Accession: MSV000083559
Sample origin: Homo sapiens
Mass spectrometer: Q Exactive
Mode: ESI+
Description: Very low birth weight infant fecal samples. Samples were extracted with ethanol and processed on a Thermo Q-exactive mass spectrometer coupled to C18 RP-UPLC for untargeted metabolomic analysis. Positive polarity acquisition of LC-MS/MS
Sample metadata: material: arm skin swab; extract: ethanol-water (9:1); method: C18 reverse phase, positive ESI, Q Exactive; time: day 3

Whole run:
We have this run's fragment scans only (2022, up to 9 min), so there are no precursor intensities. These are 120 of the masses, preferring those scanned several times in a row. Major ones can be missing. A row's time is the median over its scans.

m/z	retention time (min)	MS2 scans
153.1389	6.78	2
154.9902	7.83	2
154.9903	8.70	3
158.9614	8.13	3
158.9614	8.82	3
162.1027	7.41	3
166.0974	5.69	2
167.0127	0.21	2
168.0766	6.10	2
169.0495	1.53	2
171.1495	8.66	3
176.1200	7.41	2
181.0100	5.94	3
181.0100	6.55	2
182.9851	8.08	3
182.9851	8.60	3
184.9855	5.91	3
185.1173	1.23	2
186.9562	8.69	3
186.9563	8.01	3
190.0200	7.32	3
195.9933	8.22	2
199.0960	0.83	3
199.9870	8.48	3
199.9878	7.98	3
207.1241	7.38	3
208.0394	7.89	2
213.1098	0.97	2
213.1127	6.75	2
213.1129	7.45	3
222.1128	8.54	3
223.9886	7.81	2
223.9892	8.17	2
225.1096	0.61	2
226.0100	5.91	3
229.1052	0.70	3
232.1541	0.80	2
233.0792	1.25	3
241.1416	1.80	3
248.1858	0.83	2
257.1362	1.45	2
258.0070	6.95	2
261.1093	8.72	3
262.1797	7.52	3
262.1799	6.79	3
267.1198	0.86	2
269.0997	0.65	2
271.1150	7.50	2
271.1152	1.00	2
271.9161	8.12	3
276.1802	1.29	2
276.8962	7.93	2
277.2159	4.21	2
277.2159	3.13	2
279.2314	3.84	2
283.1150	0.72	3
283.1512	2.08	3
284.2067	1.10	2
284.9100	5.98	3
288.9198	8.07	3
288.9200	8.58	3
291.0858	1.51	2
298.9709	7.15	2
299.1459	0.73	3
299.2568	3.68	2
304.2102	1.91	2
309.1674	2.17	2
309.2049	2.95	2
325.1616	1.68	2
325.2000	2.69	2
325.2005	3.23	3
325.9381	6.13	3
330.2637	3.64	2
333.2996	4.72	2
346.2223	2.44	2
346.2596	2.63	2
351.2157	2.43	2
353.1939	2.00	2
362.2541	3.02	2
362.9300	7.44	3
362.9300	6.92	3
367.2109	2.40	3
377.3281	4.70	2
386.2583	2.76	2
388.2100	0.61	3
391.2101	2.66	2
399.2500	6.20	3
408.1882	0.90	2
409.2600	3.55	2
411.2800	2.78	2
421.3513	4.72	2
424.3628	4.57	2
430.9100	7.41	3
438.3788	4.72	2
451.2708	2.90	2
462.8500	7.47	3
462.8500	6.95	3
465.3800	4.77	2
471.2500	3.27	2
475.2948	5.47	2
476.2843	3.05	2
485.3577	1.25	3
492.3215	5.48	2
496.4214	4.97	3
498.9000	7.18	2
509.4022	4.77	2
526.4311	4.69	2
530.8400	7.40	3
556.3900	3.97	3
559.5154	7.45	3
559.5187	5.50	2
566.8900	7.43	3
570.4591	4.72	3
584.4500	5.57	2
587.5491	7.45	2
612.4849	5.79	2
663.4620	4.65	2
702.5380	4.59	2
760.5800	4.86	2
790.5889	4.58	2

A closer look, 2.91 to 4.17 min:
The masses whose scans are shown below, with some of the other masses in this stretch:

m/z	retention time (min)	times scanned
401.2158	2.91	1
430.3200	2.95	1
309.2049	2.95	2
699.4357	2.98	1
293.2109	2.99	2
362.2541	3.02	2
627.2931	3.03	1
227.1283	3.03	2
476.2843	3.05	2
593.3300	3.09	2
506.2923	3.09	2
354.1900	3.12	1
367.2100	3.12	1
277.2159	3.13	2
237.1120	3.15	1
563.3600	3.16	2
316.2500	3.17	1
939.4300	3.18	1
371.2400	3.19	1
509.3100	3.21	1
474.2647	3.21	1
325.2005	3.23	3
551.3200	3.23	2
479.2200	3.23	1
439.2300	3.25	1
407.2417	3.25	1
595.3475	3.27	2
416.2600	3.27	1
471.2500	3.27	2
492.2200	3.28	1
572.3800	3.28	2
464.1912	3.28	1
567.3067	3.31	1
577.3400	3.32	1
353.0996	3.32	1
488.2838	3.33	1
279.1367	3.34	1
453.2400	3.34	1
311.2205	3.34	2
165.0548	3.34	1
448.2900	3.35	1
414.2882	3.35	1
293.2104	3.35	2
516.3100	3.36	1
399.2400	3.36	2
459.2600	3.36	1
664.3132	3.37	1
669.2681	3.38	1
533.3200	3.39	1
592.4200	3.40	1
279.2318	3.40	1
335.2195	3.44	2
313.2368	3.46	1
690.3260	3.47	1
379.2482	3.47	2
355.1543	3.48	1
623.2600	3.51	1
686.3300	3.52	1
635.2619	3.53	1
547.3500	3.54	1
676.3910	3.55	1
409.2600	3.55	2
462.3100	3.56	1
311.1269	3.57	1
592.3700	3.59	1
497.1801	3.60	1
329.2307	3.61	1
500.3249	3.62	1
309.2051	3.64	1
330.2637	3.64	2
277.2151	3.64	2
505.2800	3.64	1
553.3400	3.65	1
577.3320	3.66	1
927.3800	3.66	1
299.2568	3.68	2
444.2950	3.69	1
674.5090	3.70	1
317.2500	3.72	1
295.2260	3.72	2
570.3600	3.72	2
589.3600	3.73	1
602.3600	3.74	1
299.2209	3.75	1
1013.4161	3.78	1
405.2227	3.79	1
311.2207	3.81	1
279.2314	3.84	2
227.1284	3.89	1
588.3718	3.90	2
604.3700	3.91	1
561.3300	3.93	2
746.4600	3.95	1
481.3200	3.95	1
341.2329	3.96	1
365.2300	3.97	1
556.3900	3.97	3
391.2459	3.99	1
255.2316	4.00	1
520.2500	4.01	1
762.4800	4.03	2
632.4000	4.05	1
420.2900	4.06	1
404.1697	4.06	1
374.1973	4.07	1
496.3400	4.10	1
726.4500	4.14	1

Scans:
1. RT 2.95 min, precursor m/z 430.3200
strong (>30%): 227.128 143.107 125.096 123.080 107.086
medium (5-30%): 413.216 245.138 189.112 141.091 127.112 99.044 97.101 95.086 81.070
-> Low-mass fragments fit 143.107 C8H15O2+, 127.112 C8H15O+, 107.086 C8H11+, 99.044 C5H7O2+, 97.101 C7H13+, 95.086 C7H11+, 81.070 C6H9+.

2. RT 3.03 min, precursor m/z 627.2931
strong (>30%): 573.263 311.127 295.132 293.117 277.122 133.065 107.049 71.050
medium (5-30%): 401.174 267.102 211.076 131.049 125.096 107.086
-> Tentative composition C38H43O8+. A better scan would help confirm this. Estimated probability 0.62.
Peaks: m/z 573.263 C38H37O5+ (3 H2O lost); m/z 401.174 C26H25O4+; m/z 311.127 C19H19O4+; m/z 295.132 C19H19O3+; m/z 293.117 C19H17O3+; m/z 277.122 C19H17O2+; m/z 267.102 C17H15O3+; m/z 211.076 C14H11O2+; m/z 133.065 C9H9O+; m/z 131.049 C9H7O+; m/z 107.086 C8H11+; m/z 107.049 C7H7O+; m/z 71.050 C4H7O+

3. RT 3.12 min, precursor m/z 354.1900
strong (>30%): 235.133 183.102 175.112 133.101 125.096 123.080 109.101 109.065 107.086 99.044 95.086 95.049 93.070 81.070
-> The ion is C18H28NO6+. A better scan would help confirm this. Estimated probability 0.91.
Peaks: m/z 235.133 C14H19O3+; m/z 183.102 C10H15O3+; m/z 175.112 C12H15O+; m/z 133.101 C10H13+; m/z 109.101 C8H13+; m/z 109.065 C7H9O+; m/z 107.086 C8H11+; m/z 99.044 C5H7O2+; m/z 95.086 C7H11+; m/z 95.049 C6H7O+; m/z 93.070 C7H9+; m/z 81.070 C6H9+

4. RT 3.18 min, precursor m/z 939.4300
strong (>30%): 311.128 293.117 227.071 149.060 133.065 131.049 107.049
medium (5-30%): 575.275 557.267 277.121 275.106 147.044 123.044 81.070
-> Low-mass fragments fit 107.049 C7H7O+, 81.070 C6H9+.

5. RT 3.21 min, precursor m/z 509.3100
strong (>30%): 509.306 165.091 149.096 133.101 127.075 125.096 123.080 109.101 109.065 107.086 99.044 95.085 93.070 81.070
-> Candidate ion formulas, none certain: C28H45O8+, score 0.80. Under C28H45O8+: assigned product ions: 165.091 C10H13O2+, 149.096 C10H13O+, 133.101 C10H13+, 127.075 C7H11O2+, 109.101 C8H13+, 109.065 C7H9O+, 107.086 C8H11+, 99.044 C5H7O2+, 95.085 C7H11+, 93.070 C7H9+, 81.070 C6H9+.

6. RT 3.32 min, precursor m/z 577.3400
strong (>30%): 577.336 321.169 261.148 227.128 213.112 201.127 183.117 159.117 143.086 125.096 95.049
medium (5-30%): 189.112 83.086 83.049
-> Candidate ion formulas, none certain: C29H53O9S+, score 0.24. Low-mass fragments fit 159.117 C12H15+, 143.086 C11H11+, 95.049 C6H7O+, 83.086 C6H11+, 83.049 C5H7O+.

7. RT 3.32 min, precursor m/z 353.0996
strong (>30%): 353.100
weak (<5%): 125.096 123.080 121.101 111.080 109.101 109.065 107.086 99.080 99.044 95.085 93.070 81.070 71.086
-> Likely formula C18H18O6 ([M+Na]+, ion C18H18NaO6+). A better scan would help confirm this. Estimated probability 0.72.
Peaks: m/z 353.100 C18H18NaO6+ (precursor); m/z 111.080 C7H11O+; m/z 109.101 C8H13+; m/z 109.065 C7H9O+; m/z 107.086 C8H11+; m/z 99.080 C6H11O+; m/z 99.044 C5H7O2+; m/z 95.085 C7H11+; m/z 93.070 C7H9+; m/z 81.070 C6H9+; m/z 71.086 C5H11+

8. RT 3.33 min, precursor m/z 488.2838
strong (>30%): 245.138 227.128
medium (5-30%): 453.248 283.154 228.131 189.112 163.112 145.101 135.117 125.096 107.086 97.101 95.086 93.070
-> Tentative composition C24H42NO9+. Another ion of the same compound would help confirm this. Estimated probability 0.67.
Peaks: m/z 453.248 C24H37O8+ (H2O + NH3 lost); m/z 283.154 C15H23O5+; m/z 245.138 C12H21O5+; m/z 227.128 C12H19O4+; m/z 189.112 C9H17O4+; m/z 163.112 C11H15O+; m/z 145.101 C11H13+; m/z 135.117 C10H15+; m/z 107.086 C8H11+; m/z 97.101 C7H13+; m/z 95.086 C7H11+; m/z 93.070 C7H9+

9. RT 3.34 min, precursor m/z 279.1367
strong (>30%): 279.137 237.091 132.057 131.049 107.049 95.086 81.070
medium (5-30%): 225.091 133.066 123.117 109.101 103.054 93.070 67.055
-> Tentative composition C19H19O2+. Estimated probability 0.68.
Peaks: m/z 279.137 C19H19O2+ (precursor); m/z 237.091 C16H13O2+ (C3H6 lost); m/z 225.091 C15H13O2+ (C4H6 lost); m/z 133.066 C9H9O+; m/z 132.057 C9H8O+•; m/z 131.049 C9H7O+; m/z 109.101 C8H13+; m/z 107.049 C7H7O+; m/z 103.054 C8H7+; m/z 95.086 C7H11+; m/z 93.070 C7H9+; m/z 81.070 C6H9+; m/z 67.055 C5H7+

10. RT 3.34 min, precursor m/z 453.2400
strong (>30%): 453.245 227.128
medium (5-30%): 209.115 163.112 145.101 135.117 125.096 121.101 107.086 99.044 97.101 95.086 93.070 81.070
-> Low-mass fragments fit 163.112 C11H15O+, 145.101 C11H13+, 135.117 C10H15+, 107.086 C8H11+, 97.101 C7H13+, 95.086 C7H11+, 93.070 C7H9+, 81.070 C6H9+.

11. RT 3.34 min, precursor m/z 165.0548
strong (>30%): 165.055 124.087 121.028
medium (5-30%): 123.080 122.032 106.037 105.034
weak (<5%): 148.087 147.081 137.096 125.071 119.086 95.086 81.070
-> Tentative composition C9H9O3+. Estimated probability 0.67.
Peaks: m/z 165.055 C9H9O3+ (precursor); m/z 121.028 C7H5O2+ (C2H4O lost); m/z 105.034 C7H5O+ (C2H4O2 lost); m/z 81.070 C6H9+ (C3O3 lost)

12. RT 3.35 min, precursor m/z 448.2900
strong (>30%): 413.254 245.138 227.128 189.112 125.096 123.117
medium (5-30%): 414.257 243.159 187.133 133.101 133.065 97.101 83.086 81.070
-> Tentative composition C22H42NO8+.
Peaks: m/z 413.254 C22H37O7+ (H2O + NH3 lost); m/z 245.138 C12H21O5+; m/z 243.159 C13H23O4+; m/z 227.128 C12H19O4+; m/z 189.112 C9H17O4+; m/z 187.133 C10H19O3+; m/z 133.101 C10H13+; m/z 133.065 C9H9O+; m/z 123.117 C9H15+; m/z 97.101 C7H13+; m/z 83.086 C6H11+; m/z 81.070 C6H9+

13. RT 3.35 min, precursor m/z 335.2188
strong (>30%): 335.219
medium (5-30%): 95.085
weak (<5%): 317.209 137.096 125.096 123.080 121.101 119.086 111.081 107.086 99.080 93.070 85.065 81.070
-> Likely formula C18H32O4 ([M+Na]+, ion C18H32NaO4+). Estimated probability 0.74.
Peaks: m/z 335.219 C18H32NaO4+ (precursor); m/z 317.209 C18H30NaO3+ (H2O lost); m/z 137.096 C9H13O+; m/z 119.086 C9H11+; m/z 111.081 C7H11O+; m/z 107.086 C8H11+; m/z 99.080 C6H11O+; m/z 95.085 C7H11+; m/z 93.070 C7H9+; m/z 85.065 C5H9O+; m/z 81.070 C6H9+

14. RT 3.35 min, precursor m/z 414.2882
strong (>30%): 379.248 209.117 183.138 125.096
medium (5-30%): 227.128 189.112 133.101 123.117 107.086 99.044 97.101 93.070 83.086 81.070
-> Low-mass fragments fit 133.101 C10H13+, 123.117 C9H15+, 107.086 C8H11+, 99.044 C5H7O2+, 97.101 C7H13+, 93.070 C7H9+, 83.086 C6H11+, 81.070 C6H9+.

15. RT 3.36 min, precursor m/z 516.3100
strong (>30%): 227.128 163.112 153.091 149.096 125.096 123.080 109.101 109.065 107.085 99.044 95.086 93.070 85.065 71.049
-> Candidate ion formulas, none certain: C33H42NO4+, score 0.67; C26H47NO7P+, score 0.09. Under C33H42NO4+: peaks explained: 227.128 C12H19O4+, 163.112 C11H15O+, 153.091 C9H13O2+, 149.096 C10H13O+, 109.101 C8H13+, 109.065 C7H9O+, 107.085 C8H11+, 99.044 C5H7O2+, 95.086 C7H11+, 93.070 C7H9+, 85.065 C5H9O+, 71.049 C4H7O+.

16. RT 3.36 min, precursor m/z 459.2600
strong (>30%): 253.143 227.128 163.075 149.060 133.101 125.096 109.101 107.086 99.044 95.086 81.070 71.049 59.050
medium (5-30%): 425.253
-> The ion is C23H39O9+. A better scan would help confirm this. Estimated probability 0.93.
Peaks: m/z 253.143 C14H21O4+; m/z 227.128 C12H19O4+; m/z 163.075 C10H11O2+; m/z 149.060 C9H9O2+; m/z 133.101 C10H13+; m/z 109.101 C8H13+; m/z 107.086 C8H11+; m/z 99.044 C5H7O2+; m/z 95.086 C7H11+; m/z 81.070 C6H9+; m/z 71.049 C4H7O+; m/z 59.050 C3H7O+

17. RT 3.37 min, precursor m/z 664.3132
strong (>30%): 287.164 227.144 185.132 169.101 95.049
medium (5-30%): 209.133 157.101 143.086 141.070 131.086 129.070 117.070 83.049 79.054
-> Likely formula C30H46O15 ([M+NH4]+, ion C30H50NO15+). A better scan would help confirm this. Estimated probability 0.74.
Peaks: m/z 287.164 C18H23O3+; m/z 227.144 C16H19O+; m/z 209.133 C16H17+; m/z 185.132 C14H17+; m/z 169.101 C13H13+; m/z 157.101 C12H13+; m/z 143.086 C11H11+; m/z 141.070 C11H9+; m/z 131.086 C10H11+; m/z 129.070 C10H9+; m/z 117.070 C9H9+; m/z 95.049 C6H7O+; m/z 83.049 C5H7O+; m/z 79.054 C6H7+

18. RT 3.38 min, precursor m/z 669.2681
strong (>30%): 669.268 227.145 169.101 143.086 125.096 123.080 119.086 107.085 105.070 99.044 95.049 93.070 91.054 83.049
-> Comes out with scan 17, and together they fit one molecule, C30H46O15, as [M+NH4]+ there and [M+Na]+ here. From this scan alone: Low-mass fragments fit 169.101 C13H13+, 143.086 C11H11+, 119.086 C9H11+, 107.085 C8H11+, 105.070 C8H9+, 99.044 C5H7O2+, 95.049 C6H7O+, 93.070 C7H9+, 91.054 C7H7+. Possible markers: 91.054 (benzyl or tropylium).

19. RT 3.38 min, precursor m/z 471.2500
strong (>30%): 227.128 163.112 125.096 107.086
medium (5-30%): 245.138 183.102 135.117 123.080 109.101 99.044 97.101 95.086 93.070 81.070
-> Tentative composition C26H40KO5+. Another ion of the same compound would help confirm this. Estimated probability 0.54.
Peaks: m/z 245.138 C12H21O5+; m/z 227.128 C12H19O4+; m/z 183.102 C10H15O3+; m/z 163.112 C11H15O+; m/z 135.117 C10H15+; m/z 109.101 C8H13+; m/z 107.086 C8H11+; m/z 99.044 C5H7O2+; m/z 97.101 C7H13+; m/z 95.086 C7H11+; m/z 93.070 C7H9+; m/z 81.070 C6H9+

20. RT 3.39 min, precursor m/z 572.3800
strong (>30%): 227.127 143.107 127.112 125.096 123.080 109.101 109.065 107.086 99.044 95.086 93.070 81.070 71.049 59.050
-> Likely formula C30H50O9 ([M+NH4]+, ion C30H54NO9+). A better scan would help confirm this. Estimated probability 0.76.
Peaks: m/z 227.127 C12H19O4+; m/z 143.107 C8H15O2+; m/z 127.112 C8H15O+; m/z 109.101 C8H13+; m/z 109.065 C7H9O+; m/z 107.086 C8H11+; m/z 99.044 C5H7O2+; m/z 95.086 C7H11+; m/z 93.070 C7H9+; m/z 81.070 C6H9+; m/z 71.049 C4H7O+; m/z 59.050 C3H7O+

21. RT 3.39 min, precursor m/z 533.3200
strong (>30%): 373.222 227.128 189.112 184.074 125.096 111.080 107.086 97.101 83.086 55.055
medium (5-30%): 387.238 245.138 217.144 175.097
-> Low-mass fragments fit 111.080 C7H11O+, 107.086 C8H11+, 97.101 C7H13+, 83.086 C6H11+, 55.055 C4H7+.

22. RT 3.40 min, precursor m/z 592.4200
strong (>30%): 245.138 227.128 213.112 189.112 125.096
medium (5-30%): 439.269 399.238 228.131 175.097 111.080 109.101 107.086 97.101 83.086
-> Candidate ion formulas, none certain: C34H58NO7+, score 0.84. Under C34H58NO7+: fragments: 439.269 C24H39O7+, 399.238 C21H35O7+, 245.138 C12H21O5+, 227.128 C12H19O4+, 213.112 C11H17O4+, 189.112 C9H17O4+, 175.097 C8H15O4+, 111.080 C7H11O+, 109.101 C8H13+, 107.086 C8H11+, 97.101 C7H13+, 83.086 C6H11+.

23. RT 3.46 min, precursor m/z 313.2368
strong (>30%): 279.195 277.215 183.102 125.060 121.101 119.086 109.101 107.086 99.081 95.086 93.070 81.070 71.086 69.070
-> Comes out with scan 13, and together they fit one molecule, C18H32O4, as [M+Na]+ there and [M+H]+ here. Likely the lipid FA 18:2;O2 (C18H32O4, [M+H]+). Estimated probability 0.80.
Peaks: m/z 279.195 C17H27O3+; m/z 277.215 C18H29O2+ (2 H2O lost); m/z 183.102 C10H15O3+; m/z 125.060 C7H9O2+; m/z 119.086 C9H11+; m/z 109.101 C8H13+; m/z 107.086 C8H11+; m/z 99.081 C6H11O+; m/z 95.086 C7H11+; m/z 93.070 C7H9+; m/z 81.070 C6H9+; m/z 71.086 C5H11+; m/z 69.070 C5H9+

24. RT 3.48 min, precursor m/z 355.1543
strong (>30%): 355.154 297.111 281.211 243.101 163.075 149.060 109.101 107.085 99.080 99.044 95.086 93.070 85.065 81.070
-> Likely formula C21H22O5 ([M+H]+, ion C21H23O5+). A better scan would help confirm this. Estimated probability 0.84.
Peaks: m/z 355.154 C21H23O5+ (precursor); m/z 297.111 C18H17O4+ (C3H6O lost); m/z 243.101 C15H15O3+; m/z 163.075 C10H11O2+; m/z 149.060 C9H9O2+; m/z 109.101 C8H13+; m/z 107.085 C8H11+; m/z 99.080 C6H11O+; m/z 99.044 C5H7O2+; m/z 95.086 C7H11+; m/z 93.070 C7H9+; m/z 85.065 C5H9O+; m/z 81.070 C6H9+
Chance of each structure for C21H22O5 [M+H]+: COc1cc(OC)c2cc1CCC(=O)CCCC(=O)c1ccc(O)c-2c1 (23%); COc1cc2cc(c1OC)Oc1ccc(cc1)CCC(=O)CC(=O)CC2 (4%); none of these (73%)

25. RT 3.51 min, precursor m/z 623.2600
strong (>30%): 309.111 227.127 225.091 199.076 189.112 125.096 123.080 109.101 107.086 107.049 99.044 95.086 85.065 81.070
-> Candidate ion formulas, none certain: C36H40NaO8+, score 0.14. Low-mass fragments fit 109.101 C8H13+, 107.086 C8H11+, 107.049 C7H7O+, 99.044 C5H7O2+, 95.086 C7H11+, 85.065 C5H9O+, 81.070 C6H9+.

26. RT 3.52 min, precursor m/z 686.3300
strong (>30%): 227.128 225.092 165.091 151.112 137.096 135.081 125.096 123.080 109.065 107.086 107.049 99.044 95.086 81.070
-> Candidate ion formulas, none certain: C33H53NO12P+, score 0.38. Low-mass fragments fit 151.112 C10H15O+, 137.096 C9H13O+, 135.081 C9H11O+, 109.065 C7H9O+, 107.086 C8H11+, 107.049 C7H7O+, 99.044 C5H7O2+, 95.086 C7H11+, 81.070 C6H9+.

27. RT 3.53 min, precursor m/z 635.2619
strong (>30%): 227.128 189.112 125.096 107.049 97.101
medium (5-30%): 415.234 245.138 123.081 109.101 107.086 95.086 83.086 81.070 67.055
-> Candidate ion formulas, none certain: C39H39O8+, score 0.14. Low-mass fragments fit 109.101 C8H13+, 107.086 C8H11+, 107.049 C7H7O+, 97.101 C7H13+, 95.086 C7H11+, 83.086 C6H11+, 81.070 C6H9+, 67.055 C5H7+.

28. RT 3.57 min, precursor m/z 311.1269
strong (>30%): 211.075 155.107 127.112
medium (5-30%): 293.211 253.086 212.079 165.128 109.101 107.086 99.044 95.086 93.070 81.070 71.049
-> Candidate ion formulas, none certain: C19H19O4+, score 0.33; C11H23N2O6S+, score 0.20. Low-mass fragments fit 165.128 C11H17O+, 155.107 C9H15O2+, 127.112 C8H15O+, 109.101 C8H13+, 107.086 C8H11+, 99.044 C5H7O2+, 95.086 C7H11+, 93.070 C7H9+, 81.070 C6H9+, 71.049 C4H7O+.

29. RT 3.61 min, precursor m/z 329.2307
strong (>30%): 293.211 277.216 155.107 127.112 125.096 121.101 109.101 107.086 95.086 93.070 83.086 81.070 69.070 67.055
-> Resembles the [M+H]+ spectrum of FA 18:2;O (m/z 297.2424); the precursor differs by +O2. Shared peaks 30, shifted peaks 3. Likely C18H32O5, observed as [M+H]+. The formula is firmer than the structure.
Peaks: m/z 293.211 C18H29O3+ (2 H2O lost); m/z 155.107 C9H15O2+; m/z 109.101 C8H13+; m/z 107.086 C8H11+; m/z 95.086 C7H11+; m/z 93.070 C7H9+; m/z 83.086 C6H11+; m/z 81.070 C6H9+; m/z 69.070 C5H9+; m/z 67.055 C5H7+

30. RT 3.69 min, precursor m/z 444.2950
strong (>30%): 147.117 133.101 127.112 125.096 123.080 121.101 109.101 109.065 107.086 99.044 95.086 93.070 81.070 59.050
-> The ion is C23H42NO7+. Estimated probability 0.98.
Peaks: m/z 147.117 C11H15+; m/z 133.101 C10H13+; m/z 127.112 C8H15O+; m/z 109.101 C8H13+; m/z 109.065 C7H9O+; m/z 107.086 C8H11+; m/z 99.044 C5H7O2+; m/z 95.086 C7H11+; m/z 93.070 C7H9+; m/z 81.070 C6H9+; m/z 59.050 C3H7O+

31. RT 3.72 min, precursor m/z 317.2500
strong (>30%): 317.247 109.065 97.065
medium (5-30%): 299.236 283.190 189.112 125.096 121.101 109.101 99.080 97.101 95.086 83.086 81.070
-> Candidate ion formulas, none certain: C18H37O2S+, score 0.81. The first would be C18H36O2S as [M+H]+. Under C18H37O2S+: assigned product ions: 109.101 C8H13+, 109.065 C7H9O+, 99.080 C6H11O+, 97.101 C7H13+, 97.065 C6H9O+, 95.086 C7H11+, 83.086 C6H11+, 81.070 C6H9+.

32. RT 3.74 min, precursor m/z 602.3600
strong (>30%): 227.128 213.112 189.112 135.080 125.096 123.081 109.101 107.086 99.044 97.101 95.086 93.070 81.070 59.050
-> Candidate ion formulas, none certain: C34H53NO6P+, score 0.38. Low-mass fragments fit 109.101 C8H13+, 107.086 C8H11+, 99.044 C5H7O2+, 97.101 C7H13+, 95.086 C7H11+, 93.070 C7H9+, 81.070 C6H9+, 59.050 C3H7O+.

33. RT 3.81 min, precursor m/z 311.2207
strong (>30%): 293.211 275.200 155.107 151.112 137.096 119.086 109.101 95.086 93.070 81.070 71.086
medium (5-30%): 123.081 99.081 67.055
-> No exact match. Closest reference: 8-hydroxy-8-(3-octyloxiran-2-yl)octanoic acid, CCCCCCCCC1OC1C(O)CCCCCCC(=O)O ([M+H-H2O]+ 297.2424), shifted by +13.9793 (+O -H2). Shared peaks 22, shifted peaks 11. That gives C18H31O4+. The scaffold is a hypothesis.
Peaks: m/z 293.211 C18H29O3+ (H2O lost); m/z 275.200 C18H27O2+ (2 H2O lost); m/z 155.107 C9H15O2+; m/z 151.112 C10H15O+; m/z 137.096 C9H13O+; m/z 119.086 C9H11+; m/z 109.101 C8H13+; m/z 99.081 C6H11O+; m/z 95.086 C7H11+; m/z 93.070 C7H9+; m/z 81.070 C6H9+; m/z 71.086 C5H11+; m/z 67.055 C5H7+

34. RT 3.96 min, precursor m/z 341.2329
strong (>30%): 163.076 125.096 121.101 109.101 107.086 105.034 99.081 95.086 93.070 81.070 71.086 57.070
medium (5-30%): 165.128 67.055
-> Likely formula C19H32O5 ([M+H]+, ion C19H33O5+). Estimated probability 0.79.
Peaks: m/z 165.128 C11H17O+; m/z 163.076 C10H11O2+; m/z 109.101 C8H13+; m/z 107.086 C8H11+; m/z 105.034 C7H5O+; m/z 99.081 C6H11O+; m/z 95.086 C7H11+; m/z 93.070 C7H9+; m/z 81.070 C6H9+; m/z 71.086 C5H11+; m/z 67.055 C5H7+; m/z 57.070 C4H9+

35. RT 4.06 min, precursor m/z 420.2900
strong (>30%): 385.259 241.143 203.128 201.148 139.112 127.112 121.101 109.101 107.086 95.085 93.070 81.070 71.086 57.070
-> Low-mass fragments fit 139.112 C9H15O+, 127.112 C8H15O+, 109.101 C8H13+, 107.086 C8H11+, 95.085 C7H11+, 93.070 C7H9+, 81.070 C6H9+, 71.086 C5H11+, 57.070 C4H9+.

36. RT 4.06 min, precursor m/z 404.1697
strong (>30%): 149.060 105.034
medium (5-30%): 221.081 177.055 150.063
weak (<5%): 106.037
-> Likely formula C21H22O7 ([M+NH4]+, ion C21H26NO7+). Estimated probability 0.95.
Peaks: m/z 221.081 C12H13O4+; m/z 177.055 C10H9O3+; m/z 149.060 C9H9O2+; m/z 105.034 C7H5O+
Chance of each structure for C21H22O7 [M+NH4]+: O=C(OCCOCCOCCOC(=O)c1ccccc1)C(=O)c1ccccc1 (44%); CC(OC(=O)c1ccccc1)C(=O)OCCOCCOC(=O)c1ccccc1 (in silico) (8%); none of these (48%)

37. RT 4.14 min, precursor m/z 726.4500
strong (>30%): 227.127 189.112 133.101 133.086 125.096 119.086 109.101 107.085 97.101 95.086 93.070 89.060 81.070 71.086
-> Low-mass fragments fit 133.101 C10H13+, 133.086 C6H13O3+, 119.086 C9H11+, 109.101 C8H13+, 107.085 C8H11+, 97.101 C7H13+, 95.086 C7H11+, 93.070 C7H9+, 89.060 C4H9O2+, 81.070 C6H9+, 71.086 C5H11+. Possible markers: 133.086 (polyethylene glycol unit), 89.060 (polyethylene glycol unit).

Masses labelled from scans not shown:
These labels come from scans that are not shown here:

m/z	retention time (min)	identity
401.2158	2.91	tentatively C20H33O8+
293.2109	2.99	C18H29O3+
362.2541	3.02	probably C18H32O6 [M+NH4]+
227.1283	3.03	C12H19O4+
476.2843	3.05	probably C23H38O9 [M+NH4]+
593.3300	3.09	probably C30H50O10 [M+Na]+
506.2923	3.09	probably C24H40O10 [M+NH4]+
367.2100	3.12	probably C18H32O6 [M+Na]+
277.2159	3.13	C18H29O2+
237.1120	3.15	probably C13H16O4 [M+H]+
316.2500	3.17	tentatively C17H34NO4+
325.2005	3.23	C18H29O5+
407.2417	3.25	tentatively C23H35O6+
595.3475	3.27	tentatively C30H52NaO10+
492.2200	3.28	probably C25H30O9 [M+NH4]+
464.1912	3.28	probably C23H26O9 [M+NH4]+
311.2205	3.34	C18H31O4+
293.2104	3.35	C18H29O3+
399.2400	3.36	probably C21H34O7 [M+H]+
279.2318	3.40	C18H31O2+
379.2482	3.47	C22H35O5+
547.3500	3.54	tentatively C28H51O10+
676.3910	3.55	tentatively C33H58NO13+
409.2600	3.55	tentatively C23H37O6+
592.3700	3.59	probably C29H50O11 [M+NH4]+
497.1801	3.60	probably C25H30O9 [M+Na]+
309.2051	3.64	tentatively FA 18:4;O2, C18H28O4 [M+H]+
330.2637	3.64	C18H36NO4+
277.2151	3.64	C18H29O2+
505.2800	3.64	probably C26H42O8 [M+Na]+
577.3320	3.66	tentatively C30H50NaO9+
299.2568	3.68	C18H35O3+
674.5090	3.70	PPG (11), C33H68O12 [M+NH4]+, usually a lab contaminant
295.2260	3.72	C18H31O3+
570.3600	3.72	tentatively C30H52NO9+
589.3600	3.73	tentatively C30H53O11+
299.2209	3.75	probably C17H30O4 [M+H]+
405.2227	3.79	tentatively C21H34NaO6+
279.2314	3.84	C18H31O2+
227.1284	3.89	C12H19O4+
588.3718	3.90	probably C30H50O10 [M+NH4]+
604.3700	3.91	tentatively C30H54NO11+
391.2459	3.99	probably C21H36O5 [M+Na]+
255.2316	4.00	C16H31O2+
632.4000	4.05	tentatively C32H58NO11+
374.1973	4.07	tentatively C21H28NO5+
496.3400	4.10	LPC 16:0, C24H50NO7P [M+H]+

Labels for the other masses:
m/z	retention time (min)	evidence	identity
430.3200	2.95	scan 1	no label
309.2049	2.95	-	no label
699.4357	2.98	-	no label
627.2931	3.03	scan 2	tentatively C38H43O8+
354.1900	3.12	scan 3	probably C18H28NO6+
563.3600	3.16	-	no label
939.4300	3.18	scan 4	no label
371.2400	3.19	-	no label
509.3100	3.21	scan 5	no label
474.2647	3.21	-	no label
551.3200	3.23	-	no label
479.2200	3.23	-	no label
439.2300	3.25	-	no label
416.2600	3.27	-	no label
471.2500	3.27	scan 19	tentatively C26H40KO5+
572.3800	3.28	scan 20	probably C30H50O9 [M+NH4]+
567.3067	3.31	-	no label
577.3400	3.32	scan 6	no label
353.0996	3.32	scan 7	probably C18H18O6 [M+Na]+
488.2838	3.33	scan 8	tentatively C24H42NO9+
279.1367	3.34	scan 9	tentatively C19H19O2+
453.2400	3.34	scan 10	no label
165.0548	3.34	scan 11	tentatively C9H9O3+
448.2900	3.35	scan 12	tentatively C22H42NO8+
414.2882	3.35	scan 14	no label
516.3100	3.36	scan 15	no label
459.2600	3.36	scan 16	probably C23H39O9+
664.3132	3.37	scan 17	probably C30H46O15 [M+NH4]+
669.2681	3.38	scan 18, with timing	probably [M+Na]+ of the molecule that gives 664.3132 (C30H46O15)
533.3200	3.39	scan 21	no label
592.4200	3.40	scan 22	no label
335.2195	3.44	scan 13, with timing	probably [M+Na]+ of the molecule that gives 313.2368 (likely FA 18:2;O2)
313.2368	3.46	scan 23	likely FA 18:2;O2, C18H32O4 [M+H]+
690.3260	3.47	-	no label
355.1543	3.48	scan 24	probably C21H22O5 [M+H]+
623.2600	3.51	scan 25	no label
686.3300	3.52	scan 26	no label
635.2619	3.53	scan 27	no label
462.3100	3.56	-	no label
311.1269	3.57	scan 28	no label
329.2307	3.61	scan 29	probably C18H32O5 [M+H]+
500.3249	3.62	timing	probably [M+NH4]+ of the molecule that gives 505.2800 (C26H42O8)
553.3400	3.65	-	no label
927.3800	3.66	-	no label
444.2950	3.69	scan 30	C23H42NO7+
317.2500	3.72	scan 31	no label
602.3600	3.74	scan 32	no label
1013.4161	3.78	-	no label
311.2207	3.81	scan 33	C18H31O4+
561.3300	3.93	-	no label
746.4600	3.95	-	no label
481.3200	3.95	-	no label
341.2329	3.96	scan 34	probably C19H32O5 [M+H]+
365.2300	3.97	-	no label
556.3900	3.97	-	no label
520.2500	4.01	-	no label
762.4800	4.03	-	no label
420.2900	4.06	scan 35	no label
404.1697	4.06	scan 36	probably C21H22O7 [M+NH4]+
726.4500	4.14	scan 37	no label

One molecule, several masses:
- At 3.37 min, 2 masses probably come from one molecule, C30H46O15: 664.3132 [M+NH4]+ and 669.2681 [M+Na]+.
- At 3.46 min, 2 masses probably come from one molecule, likely FA 18:2;O2 (C18H32O4): 313.2368 [M+H]+ and 335.2195 [M+Na]+.
- At 3.64 min, 2 masses probably come from one molecule, C26H42O8: 505.2800 [M+Na]+ and 500.3249 [M+NH4]+.